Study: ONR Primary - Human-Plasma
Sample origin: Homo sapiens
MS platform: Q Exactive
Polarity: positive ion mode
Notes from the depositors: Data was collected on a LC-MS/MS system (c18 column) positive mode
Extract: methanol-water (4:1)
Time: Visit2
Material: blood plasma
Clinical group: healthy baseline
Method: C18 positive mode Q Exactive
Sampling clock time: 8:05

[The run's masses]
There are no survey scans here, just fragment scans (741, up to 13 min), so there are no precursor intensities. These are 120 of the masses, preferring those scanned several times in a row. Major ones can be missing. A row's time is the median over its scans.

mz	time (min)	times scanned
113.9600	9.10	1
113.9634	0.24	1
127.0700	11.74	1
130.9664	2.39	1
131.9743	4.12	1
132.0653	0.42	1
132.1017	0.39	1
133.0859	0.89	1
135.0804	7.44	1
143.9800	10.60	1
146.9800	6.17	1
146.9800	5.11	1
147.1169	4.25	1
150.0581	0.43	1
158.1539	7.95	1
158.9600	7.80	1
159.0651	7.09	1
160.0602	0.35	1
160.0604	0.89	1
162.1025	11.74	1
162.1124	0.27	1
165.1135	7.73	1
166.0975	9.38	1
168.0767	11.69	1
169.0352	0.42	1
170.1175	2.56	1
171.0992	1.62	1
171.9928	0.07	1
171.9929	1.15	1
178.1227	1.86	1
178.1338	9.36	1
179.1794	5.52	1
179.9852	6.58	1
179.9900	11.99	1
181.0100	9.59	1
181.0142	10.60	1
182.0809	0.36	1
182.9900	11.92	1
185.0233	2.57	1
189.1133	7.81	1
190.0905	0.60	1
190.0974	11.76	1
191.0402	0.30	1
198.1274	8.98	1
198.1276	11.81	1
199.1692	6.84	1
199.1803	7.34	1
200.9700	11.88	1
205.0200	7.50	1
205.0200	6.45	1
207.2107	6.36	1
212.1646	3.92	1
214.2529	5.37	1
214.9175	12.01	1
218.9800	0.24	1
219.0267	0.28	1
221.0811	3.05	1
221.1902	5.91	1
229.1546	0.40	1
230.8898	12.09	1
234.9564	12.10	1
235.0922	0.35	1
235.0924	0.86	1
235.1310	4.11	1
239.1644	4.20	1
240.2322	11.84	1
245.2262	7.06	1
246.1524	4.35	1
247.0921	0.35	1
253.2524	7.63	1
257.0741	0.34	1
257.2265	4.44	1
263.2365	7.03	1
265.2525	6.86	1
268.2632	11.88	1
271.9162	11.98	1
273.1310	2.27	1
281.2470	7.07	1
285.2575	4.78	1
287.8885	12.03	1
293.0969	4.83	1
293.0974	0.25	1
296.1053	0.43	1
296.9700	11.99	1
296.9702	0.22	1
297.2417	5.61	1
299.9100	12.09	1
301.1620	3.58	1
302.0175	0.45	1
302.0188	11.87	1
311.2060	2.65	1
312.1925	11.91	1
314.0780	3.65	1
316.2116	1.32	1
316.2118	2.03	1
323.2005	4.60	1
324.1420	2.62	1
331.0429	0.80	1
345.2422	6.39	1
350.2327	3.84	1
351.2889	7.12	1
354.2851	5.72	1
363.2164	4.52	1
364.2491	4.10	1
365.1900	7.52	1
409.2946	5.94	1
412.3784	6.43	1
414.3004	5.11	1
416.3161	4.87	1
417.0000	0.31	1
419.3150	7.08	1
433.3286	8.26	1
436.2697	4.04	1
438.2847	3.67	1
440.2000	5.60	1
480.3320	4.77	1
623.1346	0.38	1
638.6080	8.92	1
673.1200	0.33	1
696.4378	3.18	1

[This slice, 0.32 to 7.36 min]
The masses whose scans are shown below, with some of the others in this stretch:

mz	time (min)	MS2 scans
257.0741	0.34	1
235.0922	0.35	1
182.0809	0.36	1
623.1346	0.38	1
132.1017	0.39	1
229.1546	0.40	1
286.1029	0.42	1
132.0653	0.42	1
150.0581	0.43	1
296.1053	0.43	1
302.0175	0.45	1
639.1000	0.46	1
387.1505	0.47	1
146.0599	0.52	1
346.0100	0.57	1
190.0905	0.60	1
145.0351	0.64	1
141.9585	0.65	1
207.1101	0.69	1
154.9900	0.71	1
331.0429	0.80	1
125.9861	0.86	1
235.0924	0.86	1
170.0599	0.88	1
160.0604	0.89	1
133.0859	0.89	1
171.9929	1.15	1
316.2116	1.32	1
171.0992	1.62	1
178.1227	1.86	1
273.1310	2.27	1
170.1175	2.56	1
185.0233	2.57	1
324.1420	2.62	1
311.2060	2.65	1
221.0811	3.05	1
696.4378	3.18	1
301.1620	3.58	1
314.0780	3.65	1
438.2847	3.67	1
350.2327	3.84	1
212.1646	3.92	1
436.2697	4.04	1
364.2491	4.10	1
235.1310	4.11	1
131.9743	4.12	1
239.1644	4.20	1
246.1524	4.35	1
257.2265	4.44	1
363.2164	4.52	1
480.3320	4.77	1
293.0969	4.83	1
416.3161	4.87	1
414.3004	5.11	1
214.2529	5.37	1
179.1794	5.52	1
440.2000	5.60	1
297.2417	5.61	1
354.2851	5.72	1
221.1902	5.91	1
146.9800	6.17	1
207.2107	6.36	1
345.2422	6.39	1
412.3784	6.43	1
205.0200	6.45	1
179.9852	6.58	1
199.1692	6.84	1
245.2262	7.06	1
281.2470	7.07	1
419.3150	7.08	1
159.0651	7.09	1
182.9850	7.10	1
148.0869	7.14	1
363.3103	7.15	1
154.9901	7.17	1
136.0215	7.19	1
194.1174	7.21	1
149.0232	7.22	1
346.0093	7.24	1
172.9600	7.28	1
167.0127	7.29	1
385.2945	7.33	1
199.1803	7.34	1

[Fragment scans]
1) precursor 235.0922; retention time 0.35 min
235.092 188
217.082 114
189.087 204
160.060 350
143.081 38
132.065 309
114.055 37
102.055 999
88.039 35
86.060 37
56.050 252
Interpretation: [M+H]+ of C8H14N2O6, probably Ethylenediaminetriacetic acid, O=C(O)CNCCN(CC(=O)O)CC(=O)O. Confidence 0.71. Likely class: Carboxylic acids and derivatives.
Ranked candidates for C8H14N2O6 [M+H]+:
- Ethylenediaminetriacetic acid, O=C(O)CNCCN(CC(=O)O)CC(=O)O: 0.71
- none of these: 0.29
Peak assignments:
- 56.050 = C3H6N+
- 102.055 = C4H8NO2+ (piece *CCNCC(=O)O)
- 132.065 = C5H10NO3+
- 160.060 = C6H10NO4+ (piece *CCN(CC(=O)O)CC(=O)O)
- 189.087 = C7H13N2O4+
- 217.082 = C8H13N2O5+
- 235.092 = C8H15N2O6+ precursor

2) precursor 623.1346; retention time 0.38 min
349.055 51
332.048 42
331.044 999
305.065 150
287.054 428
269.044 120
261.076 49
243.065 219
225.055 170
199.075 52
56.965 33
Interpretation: Candidate ion formulas, none certain: C26H27N2O16+ 0.31; C38H23O9+ 0.10.

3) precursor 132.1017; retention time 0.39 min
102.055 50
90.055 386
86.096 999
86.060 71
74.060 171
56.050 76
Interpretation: Tentatively Leucine, CC(C)CC(N)C(=O)O or a related isomer (C6H13NO2, [M+H]+). Confidence 0.56. Likely class: Carboxylic acids and derivatives.
Peak assignments:
- 56.050 = C3H6N+
- 74.060 = C3H8NO+
- 86.060 = C4H8NO+
- 86.096 = C5H12N+
- 90.055 = C3H8NO2+
- 102.055 = C4H8NO2+

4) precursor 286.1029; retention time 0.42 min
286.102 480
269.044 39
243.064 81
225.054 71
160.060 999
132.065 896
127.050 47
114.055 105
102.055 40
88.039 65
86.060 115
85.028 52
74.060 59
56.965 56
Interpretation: Ion formula probably C11H16N3O6+. Confidence 0.77. Likely class: Carboxylic acids and derivatives.
Ranked candidates for C11H15N3O6 [M+H]+:
- Cc1ncc(C(=O)O)n1CCN(CC(=O)O)CC(=O)O (in silico): 0.07
- Cc1cn(CCN(CC(=O)O)CC(=O)O)c(=O)[nH]c1=O (in silico): 0.03
- none of these: 0.90
Peak assignments:
- 74.060 = C3H8NO+
- 85.028 = C4H5O2+
- 86.060 = C4H8NO+
- 88.039 = C3H6NO2+
- 114.055 = C5H8NO2+
- 127.050 = C5H7N2O2+
- 132.065 = C5H10NO3+
- 160.060 = C6H10NO4+
- 286.102 = C11H16N3O6+ precursor

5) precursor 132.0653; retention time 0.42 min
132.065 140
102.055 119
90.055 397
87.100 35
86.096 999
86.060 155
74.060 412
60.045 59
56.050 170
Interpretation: Ion C5H10NO3+, likely [M+H]+ of C5H9NO3; structure open. Confidence 0.97. Likely class: Carboxylic acids and derivatives.
Ranked candidates for C5H9NO3 [M+H]+:
- N-acetylalanine, CC(=O)NC(C)C(=O)O: 0.25
- none of these: 0.75
Peak assignments:
- 56.050 = C3H6N+
- 60.045 = C2H6NO+
- 74.060 = C3H8NO+
- 86.060 = C4H8NO+
- 90.055 = C3H8NO2+
- 102.055 = C4H8NO2+
- 132.065 = C5H10NO3+ precursor

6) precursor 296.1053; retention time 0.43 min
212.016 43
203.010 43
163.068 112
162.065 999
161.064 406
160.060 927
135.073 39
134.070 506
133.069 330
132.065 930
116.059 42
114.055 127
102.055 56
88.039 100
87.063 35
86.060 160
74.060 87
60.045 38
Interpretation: Low-mass fragments fit 132.065 C5H10NO3+, 114.055 C5H8NO2+, 102.055 C4H8NO2+, 88.039 C3H6NO2+, 86.060 C4H8NO+, 74.060 C3H8NO+.

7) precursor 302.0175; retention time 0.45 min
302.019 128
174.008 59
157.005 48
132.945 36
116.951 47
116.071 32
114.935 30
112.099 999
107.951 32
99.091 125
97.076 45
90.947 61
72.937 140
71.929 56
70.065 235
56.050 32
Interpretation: Low-mass fragments fit 99.091 C5H11N2+, 70.065 C4H8N+. Candidate ion formulas, none certain: C11H13ClN3OS2+ 0.11.

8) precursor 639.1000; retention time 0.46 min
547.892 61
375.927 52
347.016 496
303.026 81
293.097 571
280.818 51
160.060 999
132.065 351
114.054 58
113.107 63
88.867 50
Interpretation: Low-mass fragments fit 132.065 C5H10NO3+, 114.054 C5H8NO2+, 113.107 C6H13N2+.

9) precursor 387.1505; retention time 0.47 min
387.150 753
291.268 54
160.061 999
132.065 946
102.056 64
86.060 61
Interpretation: Low-mass fragments fit 132.065 C5H10NO3+, 102.056 C4H8NO2+, 86.060 C4H8NO+. Candidate ion formulas, none certain: C15H23N4O8+ 0.32.

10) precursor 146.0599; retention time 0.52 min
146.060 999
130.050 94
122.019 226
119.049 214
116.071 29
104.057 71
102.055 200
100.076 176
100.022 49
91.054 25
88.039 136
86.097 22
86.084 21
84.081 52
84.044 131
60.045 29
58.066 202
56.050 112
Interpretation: Ion formula probably C9H8NO+. Possibly formed in the source.

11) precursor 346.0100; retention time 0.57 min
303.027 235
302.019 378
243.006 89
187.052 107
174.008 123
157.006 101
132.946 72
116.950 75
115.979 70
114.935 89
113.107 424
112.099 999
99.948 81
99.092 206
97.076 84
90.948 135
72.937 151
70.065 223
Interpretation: Reads as iron adduct ion (FeC10H14N2O8+). Confidence 0.61.

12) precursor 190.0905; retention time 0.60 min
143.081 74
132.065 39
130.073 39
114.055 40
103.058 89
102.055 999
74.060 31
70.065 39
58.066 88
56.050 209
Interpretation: Tentatively 2-[3-(carboxymethyl)imidazolidin-1-yl]acetic acid, O=C(O)CN1CCN(CC(=O)O)C1 (C7H12N2O4, [M+H]+). Confidence 0.56. Likely class: Carboxylic acids and derivatives. The selected precursor is its M+1 isotope peak.

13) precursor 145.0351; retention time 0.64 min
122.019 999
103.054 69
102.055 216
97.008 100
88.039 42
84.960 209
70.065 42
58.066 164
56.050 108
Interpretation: No confident match or formula.

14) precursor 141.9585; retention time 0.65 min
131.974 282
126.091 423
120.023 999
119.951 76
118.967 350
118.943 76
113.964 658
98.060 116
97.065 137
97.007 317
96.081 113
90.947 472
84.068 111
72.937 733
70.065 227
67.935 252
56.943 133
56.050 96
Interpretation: Reads as inorganic or metal-containing ion. Confidence 0.80.

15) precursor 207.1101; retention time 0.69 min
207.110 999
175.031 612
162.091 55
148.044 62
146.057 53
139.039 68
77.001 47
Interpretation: Composition C9H16N2NaO2+; not identified further. Another ion of the same compound would help confirm this.

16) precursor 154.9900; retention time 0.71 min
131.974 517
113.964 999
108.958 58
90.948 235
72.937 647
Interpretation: Reads as inorganic or metal-containing ion. Confidence 0.80.

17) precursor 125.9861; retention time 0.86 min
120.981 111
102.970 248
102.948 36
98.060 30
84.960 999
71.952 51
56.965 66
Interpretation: Reads as calcium adduct ion (CaC3H4NO2+). Confidence 0.65.

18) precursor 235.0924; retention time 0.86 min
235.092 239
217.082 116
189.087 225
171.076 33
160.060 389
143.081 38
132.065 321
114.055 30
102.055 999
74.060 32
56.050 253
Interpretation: [M+H]+ of C8H14N2O6, probably Ethylenediaminetriacetic acid, O=C(O)CNCCN(CC(=O)O)CC(=O)O. Confidence 0.71. Likely class: Carboxylic acids and derivatives.
Ranked candidates for C8H14N2O6 [M+H]+:
- Ethylenediaminetriacetic acid, O=C(O)CNCCN(CC(=O)O)CC(=O)O: 0.71
- none of these: 0.29
Peak assignments:
- 56.050 = C3H6N+
- 102.055 = C4H8NO2+ (piece *CCNCC(=O)O)
- 132.065 = C5H10NO3+
- 160.060 = C6H10NO4+ (piece *CCN(CC(=O)O)CC(=O)O)
- 189.087 = C7H13N2O4+
- 217.082 = C8H13N2O5+
- 235.092 = C8H15N2O6+ precursor

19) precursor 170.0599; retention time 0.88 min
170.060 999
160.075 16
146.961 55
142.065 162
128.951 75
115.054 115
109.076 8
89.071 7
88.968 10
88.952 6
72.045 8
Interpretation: Tentatively Indoleacrylic acid, O=C(O)C=Cc1c[nH]c2ccccc12 (C11H9NO2, [M+H-H2O]+). Confidence 0.63.
Ranked candidates for C11H9NO2 [M+H-H2O]+:
- Indoleacrylic acid, O=C(O)C=Cc1c[nH]c2ccccc12: 0.63
- 3-amino-2-naphthoic acid, Nc1cc2ccccc2cc1C(=O)O: 0.11
- none of these: 0.26
Peak assignments:
- 115.054 = C9H7+
- 142.065 = C10H8N+
- 170.060 = C11H8NO+ precursor

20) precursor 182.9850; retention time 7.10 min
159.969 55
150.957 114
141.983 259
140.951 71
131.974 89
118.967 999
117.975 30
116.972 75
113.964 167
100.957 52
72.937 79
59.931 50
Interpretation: Reads as inorganic or metal-containing ion. Confidence 0.80.

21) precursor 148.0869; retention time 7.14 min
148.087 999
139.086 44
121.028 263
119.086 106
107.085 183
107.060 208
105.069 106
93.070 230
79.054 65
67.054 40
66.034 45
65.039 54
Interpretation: Ion formula probably C8H10N3+.

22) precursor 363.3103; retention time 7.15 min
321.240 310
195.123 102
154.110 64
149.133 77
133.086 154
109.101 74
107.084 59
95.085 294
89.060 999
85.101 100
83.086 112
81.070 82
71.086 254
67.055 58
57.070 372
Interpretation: Likely 3,6,9,12-Tetraoxatetracosan-1-ol, CCCCCCCCCCCCOCCOCCOCCOCCO or a close isomer (C20H42O5, [M+H]+). Confidence 0.86. Likely class: Organooxygen compounds.
Peak assignments:
- 57.070 = C4H9+
- 67.055 = C5H7+
- 71.086 = C5H11+
- 81.070 = C6H9+
- 83.086 = C6H11+
- 85.101 = C6H13+
- 95.085 = C7H11+
- 109.101 = C8H13+
- 149.133 = C11H17+
- 195.123 = C8H19O5+

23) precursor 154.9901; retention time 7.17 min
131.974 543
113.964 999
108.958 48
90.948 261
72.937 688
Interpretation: Reads as inorganic or metal-containing ion. Confidence 0.80.

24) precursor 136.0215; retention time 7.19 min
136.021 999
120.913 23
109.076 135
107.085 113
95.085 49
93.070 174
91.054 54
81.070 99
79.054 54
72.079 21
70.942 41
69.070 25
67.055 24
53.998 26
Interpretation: Reads as inorganic or metal-containing ion. A better scan would help confirm this. Confidence 0.78.

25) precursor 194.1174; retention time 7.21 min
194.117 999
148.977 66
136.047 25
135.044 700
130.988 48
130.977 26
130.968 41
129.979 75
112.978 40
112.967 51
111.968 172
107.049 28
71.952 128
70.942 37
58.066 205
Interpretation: Tentatively (4-carboxyphenyl)methyl-trimethylazanium, C[N+](C)(C)Cc1ccc(C(=O)O)cc1 (C11H16NO2, [M]+). Confidence 0.53.
Ranked candidates for C11H16NO2 [M]+:
- (4-carboxyphenyl)methyl-trimethylazanium, C[N+](C)(C)Cc1ccc(C(=O)O)cc1: 0.53
- none of these: 0.47
Peak assignments:
- 58.066 = C3H8N+
- 135.044 = C8H7O2+
- 194.117 = C11H16NO2+ precursor

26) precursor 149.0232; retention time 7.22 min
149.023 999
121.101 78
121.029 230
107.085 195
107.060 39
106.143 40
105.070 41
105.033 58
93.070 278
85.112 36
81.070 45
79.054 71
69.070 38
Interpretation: Composition C8H5O3+; not identified further.

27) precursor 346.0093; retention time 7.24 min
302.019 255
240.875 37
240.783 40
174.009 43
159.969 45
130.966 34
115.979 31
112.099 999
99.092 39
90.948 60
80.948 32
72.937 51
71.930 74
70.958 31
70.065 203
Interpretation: Losses from the precursor: CO2 to 302.019. Low-mass fragments fit 70.065 C4H8N+.

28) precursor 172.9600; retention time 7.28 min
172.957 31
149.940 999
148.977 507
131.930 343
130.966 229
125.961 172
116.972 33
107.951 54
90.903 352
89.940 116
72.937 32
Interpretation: Reads as inorganic or metal-containing ion. Confidence 0.80.

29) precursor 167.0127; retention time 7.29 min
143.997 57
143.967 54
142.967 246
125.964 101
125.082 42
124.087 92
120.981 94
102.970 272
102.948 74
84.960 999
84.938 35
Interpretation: Reads as inorganic or metal-containing ion. Confidence 0.80.

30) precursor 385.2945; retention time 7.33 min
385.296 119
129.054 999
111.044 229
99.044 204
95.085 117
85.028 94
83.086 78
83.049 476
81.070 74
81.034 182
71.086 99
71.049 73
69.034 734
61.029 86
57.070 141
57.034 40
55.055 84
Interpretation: Tentatively Span 40, CCCCCCCCCCCCCCCC(=O)OCC(O)C1OCC(O)C1O or a related isomer (C22H42O6, [M+H-H2O]+). Confidence 0.64. Likely class: Fatty Acyls.
Peak assignments:
- 55.055 = C4H7+
- 57.034 = C3H5O+
- 57.070 = C4H9+
- 61.029 = C2H5O2+
- 69.034 = C4H5O+
- 71.049 = C4H7O+
- 71.086 = C5H11+
- 81.034 = C5H5O+
- 81.070 = C6H9+
- 83.049 = C5H7O+
- 83.086 = C6H11+
- 85.028 = C4H5O2+
- 95.085 = C7H11+
- 99.044 = C5H7O2+
- 111.044 = C6H7O2+
- 129.054 = C6H9O3+
- 385.296 = C22H41O5+ precursor

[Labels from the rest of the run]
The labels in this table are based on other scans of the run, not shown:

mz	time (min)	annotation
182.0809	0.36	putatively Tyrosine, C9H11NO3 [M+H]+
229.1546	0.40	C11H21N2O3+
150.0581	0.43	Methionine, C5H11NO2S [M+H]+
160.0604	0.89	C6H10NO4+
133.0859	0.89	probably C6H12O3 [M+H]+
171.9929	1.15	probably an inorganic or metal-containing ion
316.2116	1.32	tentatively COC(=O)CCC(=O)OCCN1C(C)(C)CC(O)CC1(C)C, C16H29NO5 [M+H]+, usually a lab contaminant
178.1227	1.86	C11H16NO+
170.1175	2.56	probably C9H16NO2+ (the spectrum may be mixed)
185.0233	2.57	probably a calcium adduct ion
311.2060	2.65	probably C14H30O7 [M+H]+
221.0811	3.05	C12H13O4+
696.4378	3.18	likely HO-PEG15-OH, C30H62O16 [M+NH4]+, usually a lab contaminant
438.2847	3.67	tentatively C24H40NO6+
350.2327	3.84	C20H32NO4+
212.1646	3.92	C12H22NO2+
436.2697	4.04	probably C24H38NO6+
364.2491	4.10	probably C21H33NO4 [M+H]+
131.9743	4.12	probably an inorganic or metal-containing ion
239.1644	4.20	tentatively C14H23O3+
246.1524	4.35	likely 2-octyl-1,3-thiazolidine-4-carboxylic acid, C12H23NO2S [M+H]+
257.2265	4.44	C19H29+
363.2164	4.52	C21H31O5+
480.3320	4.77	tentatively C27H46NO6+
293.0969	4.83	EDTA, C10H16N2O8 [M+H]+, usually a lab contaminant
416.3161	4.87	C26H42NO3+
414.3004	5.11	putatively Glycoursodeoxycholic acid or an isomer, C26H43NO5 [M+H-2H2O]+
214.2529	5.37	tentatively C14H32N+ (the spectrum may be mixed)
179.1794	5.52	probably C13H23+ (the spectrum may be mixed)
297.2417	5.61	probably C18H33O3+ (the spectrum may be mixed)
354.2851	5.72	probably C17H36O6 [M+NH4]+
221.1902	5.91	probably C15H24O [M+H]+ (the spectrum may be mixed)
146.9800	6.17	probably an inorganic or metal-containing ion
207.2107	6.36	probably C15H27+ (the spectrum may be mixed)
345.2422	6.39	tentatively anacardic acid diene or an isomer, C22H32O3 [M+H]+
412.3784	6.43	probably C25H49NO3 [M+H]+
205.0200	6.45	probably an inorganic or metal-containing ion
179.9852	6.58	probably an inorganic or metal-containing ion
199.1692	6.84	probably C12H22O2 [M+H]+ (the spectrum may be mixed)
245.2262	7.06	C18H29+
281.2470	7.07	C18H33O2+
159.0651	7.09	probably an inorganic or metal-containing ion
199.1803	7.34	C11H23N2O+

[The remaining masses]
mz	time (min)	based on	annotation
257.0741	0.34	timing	probably [M+Na]+ of the molecule that gives 235.0922 (likely Ethylenediaminetriacetic acid)
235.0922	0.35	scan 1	likely Ethylenediaminetriacetic acid, C8H14N2O6 [M+H]+
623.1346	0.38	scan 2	unassigned
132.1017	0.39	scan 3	tentatively Leucine or an isomer, C6H13NO2 [M+H]+
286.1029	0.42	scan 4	tentatively C11H16N3O6+
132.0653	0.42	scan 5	probably C5H9NO3 [M+H]+
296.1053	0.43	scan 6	unassigned
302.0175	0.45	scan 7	unassigned
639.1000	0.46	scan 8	unassigned
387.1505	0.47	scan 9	unassigned
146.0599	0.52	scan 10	tentatively C9H8NO+
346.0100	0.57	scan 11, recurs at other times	probably an iron adduct ion (perhaps background, or a peak's tail)
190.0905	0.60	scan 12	perhaps an isotope peak of C7H13N2O4+
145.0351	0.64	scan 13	unassigned
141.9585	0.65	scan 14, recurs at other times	probably an inorganic or metal-containing ion (perhaps background, or a peak's tail)
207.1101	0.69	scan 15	probably C9H16N2NaO2+
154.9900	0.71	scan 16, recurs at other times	probably an inorganic or metal-containing ion (perhaps background, or a peak's tail)
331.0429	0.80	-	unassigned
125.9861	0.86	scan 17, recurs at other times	probably a calcium adduct ion (perhaps background, or a peak's tail)
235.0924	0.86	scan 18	likely Ethylenediaminetriacetic acid, C8H14N2O6 [M+H]+
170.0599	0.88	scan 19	tentatively Indoleacrylic acid, C11H9NO2 [M+H-H2O]+
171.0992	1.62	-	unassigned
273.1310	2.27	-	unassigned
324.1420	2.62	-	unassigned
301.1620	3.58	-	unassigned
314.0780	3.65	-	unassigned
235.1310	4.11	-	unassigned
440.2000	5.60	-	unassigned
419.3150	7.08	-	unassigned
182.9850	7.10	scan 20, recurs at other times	probably an inorganic or metal-containing ion (perhaps background, or a peak's tail)
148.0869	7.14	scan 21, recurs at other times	tentatively C8H10N3+ (perhaps background, or a peak's tail)
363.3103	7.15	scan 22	likely 3,6,9,12-Tetraoxatetracosan-1-ol or an isomer, C20H42O5 [M+H]+, usually a lab contaminant
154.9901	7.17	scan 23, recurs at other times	probably an inorganic or metal-containing ion (perhaps background, or a peak's tail)
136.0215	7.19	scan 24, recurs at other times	probably an inorganic or metal-containing ion (perhaps background, or a peak's tail)
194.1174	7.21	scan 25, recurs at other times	tentatively (4-carboxyphenyl)methyl-trimethylazanium, C11H16NO2 [M]+, usually a lab contaminant (perhaps background, or a peak's tail)
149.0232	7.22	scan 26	probably C8H5O3+
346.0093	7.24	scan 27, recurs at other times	unassigned (perhaps background, or a peak's tail)
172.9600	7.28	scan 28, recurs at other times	probably an inorganic or metal-containing ion (perhaps background, or a peak's tail)
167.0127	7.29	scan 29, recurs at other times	probably an inorganic or metal-containing ion (perhaps background, or a peak's tail)
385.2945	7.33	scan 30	tentatively Span 40 or an isomer, C22H42O6 [M+H-H2O]+, usually a lab contaminant

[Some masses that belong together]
- At 0.35 min, 2 masses probably come from one molecule, likely Ethylenediaminetriacetic acid (C8H14N2O6): 235.0922 [M+H]+ and 257.0741 [M+Na]+.